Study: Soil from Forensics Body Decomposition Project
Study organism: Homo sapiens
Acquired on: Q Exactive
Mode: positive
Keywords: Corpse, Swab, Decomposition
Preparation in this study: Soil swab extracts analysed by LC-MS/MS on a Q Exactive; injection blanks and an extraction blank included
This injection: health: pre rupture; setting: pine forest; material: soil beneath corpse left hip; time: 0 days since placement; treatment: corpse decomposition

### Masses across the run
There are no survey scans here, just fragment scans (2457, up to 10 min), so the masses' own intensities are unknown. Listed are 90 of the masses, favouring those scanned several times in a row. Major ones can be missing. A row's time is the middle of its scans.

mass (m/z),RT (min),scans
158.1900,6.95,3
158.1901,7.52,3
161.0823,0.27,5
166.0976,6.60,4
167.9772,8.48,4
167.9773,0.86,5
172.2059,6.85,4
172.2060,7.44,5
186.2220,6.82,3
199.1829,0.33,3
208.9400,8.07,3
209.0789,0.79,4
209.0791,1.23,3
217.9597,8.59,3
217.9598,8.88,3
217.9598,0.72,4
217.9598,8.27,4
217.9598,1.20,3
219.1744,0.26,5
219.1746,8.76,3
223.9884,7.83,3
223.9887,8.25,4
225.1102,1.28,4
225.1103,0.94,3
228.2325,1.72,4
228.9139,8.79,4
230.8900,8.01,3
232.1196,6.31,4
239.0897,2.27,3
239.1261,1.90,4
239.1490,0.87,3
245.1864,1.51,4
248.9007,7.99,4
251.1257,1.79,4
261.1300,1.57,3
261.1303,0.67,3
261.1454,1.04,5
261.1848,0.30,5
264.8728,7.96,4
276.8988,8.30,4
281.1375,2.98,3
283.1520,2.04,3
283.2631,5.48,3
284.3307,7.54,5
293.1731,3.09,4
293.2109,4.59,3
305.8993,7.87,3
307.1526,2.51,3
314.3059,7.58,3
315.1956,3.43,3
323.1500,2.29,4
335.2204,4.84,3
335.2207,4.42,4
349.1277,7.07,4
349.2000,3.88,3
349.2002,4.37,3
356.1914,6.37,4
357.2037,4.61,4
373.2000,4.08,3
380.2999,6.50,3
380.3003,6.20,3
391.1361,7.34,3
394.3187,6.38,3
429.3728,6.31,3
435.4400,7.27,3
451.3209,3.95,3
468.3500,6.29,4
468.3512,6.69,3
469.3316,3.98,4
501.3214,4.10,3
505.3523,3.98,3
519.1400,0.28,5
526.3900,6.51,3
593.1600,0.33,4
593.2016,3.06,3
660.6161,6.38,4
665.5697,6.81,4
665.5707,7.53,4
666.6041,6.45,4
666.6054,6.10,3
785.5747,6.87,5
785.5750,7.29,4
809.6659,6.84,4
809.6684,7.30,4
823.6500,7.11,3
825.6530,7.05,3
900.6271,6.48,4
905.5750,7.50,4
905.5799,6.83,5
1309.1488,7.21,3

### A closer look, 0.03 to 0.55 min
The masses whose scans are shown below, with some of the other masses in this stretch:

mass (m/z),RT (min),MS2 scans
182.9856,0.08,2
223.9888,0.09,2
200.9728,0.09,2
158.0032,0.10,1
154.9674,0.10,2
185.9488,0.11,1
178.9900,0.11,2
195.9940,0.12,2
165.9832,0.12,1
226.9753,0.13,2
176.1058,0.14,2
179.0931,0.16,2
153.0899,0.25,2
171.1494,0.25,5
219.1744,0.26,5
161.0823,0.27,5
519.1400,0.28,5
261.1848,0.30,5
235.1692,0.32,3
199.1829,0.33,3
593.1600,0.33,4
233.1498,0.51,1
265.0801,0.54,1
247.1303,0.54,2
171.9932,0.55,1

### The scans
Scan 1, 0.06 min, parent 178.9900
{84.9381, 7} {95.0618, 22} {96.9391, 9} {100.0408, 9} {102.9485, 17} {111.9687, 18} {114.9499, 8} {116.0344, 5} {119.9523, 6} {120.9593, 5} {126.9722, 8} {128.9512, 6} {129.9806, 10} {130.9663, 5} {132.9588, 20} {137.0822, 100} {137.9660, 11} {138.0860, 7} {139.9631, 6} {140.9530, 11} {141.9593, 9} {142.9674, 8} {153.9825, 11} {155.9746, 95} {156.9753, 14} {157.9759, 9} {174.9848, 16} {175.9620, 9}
Likely inorganic or metal-containing ion.

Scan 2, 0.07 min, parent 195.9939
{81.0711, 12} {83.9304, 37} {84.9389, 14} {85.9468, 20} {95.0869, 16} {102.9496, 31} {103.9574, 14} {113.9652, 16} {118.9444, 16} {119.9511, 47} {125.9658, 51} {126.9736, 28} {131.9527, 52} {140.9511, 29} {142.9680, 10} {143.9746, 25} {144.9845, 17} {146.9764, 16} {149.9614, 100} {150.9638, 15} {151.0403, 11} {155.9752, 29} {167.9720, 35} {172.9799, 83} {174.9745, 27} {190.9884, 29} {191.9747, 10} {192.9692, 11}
Likely inorganic or metal-containing ion.

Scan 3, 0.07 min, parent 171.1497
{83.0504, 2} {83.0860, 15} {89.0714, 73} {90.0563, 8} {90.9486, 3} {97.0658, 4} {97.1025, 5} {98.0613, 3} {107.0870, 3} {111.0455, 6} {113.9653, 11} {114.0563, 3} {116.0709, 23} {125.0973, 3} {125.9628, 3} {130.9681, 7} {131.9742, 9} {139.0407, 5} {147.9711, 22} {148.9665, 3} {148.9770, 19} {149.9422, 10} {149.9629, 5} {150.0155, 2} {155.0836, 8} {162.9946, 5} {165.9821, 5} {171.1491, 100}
C9H19N2O+; most likely C9H18N2O as [M+H]+. No structure assigned.

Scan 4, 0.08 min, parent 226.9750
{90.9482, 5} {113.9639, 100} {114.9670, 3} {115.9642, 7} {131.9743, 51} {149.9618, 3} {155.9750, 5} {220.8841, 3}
Likely inorganic or metal-containing ion.

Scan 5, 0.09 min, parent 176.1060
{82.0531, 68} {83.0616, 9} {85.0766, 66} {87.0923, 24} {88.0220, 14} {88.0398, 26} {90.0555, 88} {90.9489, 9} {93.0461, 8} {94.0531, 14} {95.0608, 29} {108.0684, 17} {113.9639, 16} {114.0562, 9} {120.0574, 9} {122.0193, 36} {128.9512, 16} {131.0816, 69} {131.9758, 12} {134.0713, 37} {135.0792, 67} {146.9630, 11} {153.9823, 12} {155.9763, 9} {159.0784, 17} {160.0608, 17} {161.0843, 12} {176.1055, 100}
Neutral losses: NH3 to 159.0784. Low-mass fragments fit 114.0562 C5H8NO2+, 83.0616 C4H7N2+.

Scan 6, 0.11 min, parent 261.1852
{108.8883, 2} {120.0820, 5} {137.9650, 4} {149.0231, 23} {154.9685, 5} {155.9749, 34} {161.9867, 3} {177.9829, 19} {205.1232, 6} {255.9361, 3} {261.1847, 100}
Neutral losses: C4H8 to 205.1232.

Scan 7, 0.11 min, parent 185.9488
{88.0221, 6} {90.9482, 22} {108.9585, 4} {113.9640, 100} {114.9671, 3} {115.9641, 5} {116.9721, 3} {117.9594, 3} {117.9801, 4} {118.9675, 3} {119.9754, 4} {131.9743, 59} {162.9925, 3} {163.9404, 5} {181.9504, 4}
Likely inorganic or metal-containing ion.

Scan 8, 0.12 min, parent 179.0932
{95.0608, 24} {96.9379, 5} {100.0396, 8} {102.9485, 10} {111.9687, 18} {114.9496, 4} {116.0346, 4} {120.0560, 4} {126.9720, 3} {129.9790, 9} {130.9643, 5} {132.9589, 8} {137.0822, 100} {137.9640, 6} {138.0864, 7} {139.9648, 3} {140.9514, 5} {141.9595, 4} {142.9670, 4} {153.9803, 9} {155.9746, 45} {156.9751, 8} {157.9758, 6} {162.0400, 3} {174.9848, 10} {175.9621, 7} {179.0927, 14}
Tentative composition C8H11N4O+. Another ion of the same compound would help confirm this.
Peak assignments:
  95.0608 C5H7N2+
  137.0822 C6H9N4+
  179.0927 precursor

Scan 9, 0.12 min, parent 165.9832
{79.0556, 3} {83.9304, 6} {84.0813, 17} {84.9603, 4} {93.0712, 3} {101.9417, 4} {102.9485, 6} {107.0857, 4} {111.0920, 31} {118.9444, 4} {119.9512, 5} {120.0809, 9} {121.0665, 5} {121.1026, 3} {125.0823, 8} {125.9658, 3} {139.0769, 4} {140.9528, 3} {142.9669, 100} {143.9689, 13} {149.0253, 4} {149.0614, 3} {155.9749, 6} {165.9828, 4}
Likely inorganic or metal-containing ion. This scan alone may not settle the call.

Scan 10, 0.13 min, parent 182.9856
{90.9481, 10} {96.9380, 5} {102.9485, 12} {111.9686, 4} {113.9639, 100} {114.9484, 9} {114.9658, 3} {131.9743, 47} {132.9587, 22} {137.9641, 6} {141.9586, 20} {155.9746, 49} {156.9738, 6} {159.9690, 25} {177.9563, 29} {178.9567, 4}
Likely inorganic or metal-containing ion.

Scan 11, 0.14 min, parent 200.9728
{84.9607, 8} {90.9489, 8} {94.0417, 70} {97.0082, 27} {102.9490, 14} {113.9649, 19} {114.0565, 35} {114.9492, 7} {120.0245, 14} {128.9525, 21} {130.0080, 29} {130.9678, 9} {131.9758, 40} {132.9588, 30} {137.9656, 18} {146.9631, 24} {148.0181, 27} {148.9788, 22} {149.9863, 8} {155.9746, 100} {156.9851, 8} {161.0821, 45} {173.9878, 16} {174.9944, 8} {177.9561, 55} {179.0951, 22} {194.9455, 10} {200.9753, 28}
Likely inorganic or metal-containing ion.

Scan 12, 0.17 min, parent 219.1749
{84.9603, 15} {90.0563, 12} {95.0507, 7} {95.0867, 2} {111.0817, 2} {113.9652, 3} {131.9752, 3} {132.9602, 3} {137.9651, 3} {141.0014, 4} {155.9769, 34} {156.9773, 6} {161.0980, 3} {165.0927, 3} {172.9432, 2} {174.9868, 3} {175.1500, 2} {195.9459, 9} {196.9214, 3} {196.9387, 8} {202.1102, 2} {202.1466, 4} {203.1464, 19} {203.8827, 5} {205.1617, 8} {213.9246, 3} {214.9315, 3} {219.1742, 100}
Tentative composition C15H23O+. This scan alone may not settle the call.

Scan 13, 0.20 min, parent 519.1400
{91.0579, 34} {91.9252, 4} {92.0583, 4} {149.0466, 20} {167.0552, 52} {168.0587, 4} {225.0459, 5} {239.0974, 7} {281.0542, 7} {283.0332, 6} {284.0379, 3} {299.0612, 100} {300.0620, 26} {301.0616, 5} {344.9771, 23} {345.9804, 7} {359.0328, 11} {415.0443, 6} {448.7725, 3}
Likely siloxane background ion.

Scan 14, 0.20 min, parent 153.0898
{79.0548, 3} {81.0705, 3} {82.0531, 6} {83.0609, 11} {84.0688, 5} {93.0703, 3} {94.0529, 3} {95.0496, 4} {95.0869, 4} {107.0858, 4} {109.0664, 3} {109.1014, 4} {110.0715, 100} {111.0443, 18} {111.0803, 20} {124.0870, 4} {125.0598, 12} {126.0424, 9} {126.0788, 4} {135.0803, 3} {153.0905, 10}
C9H13O2+; most likely C9H12O2 as [M+H]+. No structure assigned.
Candidates for C9H12O2 [M+H]+, with the chance of each:
  3,5-Dimethoxytoluene, COc1cc(C)cc(OC)c1, p=0.18
  Trimethylhydroquinone, Cc1cc(O)c(C)c(C)c1O, p=0.07
  4-methyl-2-propylcyclopent-4-ene-1,3-dione, CCCC1C(=O)C=C(C)C1=O, p=0.07
  1-(5-methoxycyclohexa-1,4-dien-1-yl)ethanone, COC1=CCC=C(C(C)=O)C1, p=0.05
  other, p=0.63
Peak assignments:
  95.0496 C6H7O+
  109.1014 C8H13+
  111.0443 C6H7O2+
  111.0803 C7H11O+
  125.0598 C7H9O2+
  153.0905 precursor

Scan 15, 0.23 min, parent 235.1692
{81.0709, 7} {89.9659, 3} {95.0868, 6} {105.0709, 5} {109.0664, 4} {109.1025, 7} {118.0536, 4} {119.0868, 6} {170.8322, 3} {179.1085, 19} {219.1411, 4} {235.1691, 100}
Ion formula C15H23O2+; adduct and structure open. This scan alone may not settle the call.

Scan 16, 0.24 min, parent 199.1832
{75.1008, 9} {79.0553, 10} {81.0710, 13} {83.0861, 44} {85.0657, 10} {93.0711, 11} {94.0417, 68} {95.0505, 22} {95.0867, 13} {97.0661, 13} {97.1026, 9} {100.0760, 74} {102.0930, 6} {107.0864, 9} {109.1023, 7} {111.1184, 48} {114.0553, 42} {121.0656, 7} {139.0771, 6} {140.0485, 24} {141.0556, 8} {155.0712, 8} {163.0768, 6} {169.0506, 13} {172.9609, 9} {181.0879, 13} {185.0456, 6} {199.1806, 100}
Low-mass fragments fit 109.1023 C8H13+, 95.0867 C7H11+, 85.0657 C5H9O+, 81.0710 C6H9+.

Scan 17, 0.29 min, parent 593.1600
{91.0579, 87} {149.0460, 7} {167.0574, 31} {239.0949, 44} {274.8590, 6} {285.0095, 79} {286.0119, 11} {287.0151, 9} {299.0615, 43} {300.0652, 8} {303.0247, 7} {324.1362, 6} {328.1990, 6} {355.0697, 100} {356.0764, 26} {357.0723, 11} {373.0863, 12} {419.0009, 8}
Likely siloxane background ion.

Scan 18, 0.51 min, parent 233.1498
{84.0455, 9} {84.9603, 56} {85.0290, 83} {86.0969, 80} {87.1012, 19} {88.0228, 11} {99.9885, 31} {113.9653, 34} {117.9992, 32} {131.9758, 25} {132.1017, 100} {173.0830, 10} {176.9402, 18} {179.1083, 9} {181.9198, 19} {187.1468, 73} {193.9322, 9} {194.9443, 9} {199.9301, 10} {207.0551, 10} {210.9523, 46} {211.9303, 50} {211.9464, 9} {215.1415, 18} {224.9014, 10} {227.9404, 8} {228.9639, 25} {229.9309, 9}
Ranked ion formulas (unconfirmed): C10H21N2O4+ 0.39. Low-mass fragments fit 86.0969 C5H12N+, 85.0290 C4H5O2+, 84.0455 C4H6NO+. Often a marker: 86.0969 (leucine or isoleucine immonium); isomers are possible.

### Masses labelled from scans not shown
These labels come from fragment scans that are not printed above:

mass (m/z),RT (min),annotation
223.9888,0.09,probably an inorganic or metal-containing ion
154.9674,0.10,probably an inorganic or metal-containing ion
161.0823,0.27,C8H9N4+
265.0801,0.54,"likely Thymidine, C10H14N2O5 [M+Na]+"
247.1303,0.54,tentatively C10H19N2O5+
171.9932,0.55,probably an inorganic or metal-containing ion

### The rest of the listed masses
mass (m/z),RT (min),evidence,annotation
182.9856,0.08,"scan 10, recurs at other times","probably an inorganic or metal-containing ion (perhaps background, or a peak's tail)"
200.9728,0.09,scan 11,probably an inorganic or metal-containing ion
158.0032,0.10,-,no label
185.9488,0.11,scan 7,probably an inorganic or metal-containing ion
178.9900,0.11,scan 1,probably an inorganic or metal-containing ion
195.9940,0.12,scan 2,probably an inorganic or metal-containing ion
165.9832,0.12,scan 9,probably an inorganic or metal-containing ion
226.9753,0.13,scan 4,probably an inorganic or metal-containing ion
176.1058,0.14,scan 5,no label
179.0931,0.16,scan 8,tentatively C8H11N4O+
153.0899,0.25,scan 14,probably C9H12O2 [M+H]+
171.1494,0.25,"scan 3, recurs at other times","probably C9H18N2O [M+H]+ (perhaps background, or a peak's tail)"
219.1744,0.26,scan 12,tentatively C15H23O+
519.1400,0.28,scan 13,probably a siloxane background ion
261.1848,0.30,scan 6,no label
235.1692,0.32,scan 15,probably C15H23O2+
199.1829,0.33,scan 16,no label
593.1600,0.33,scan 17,probably a siloxane background ion
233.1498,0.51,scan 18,no label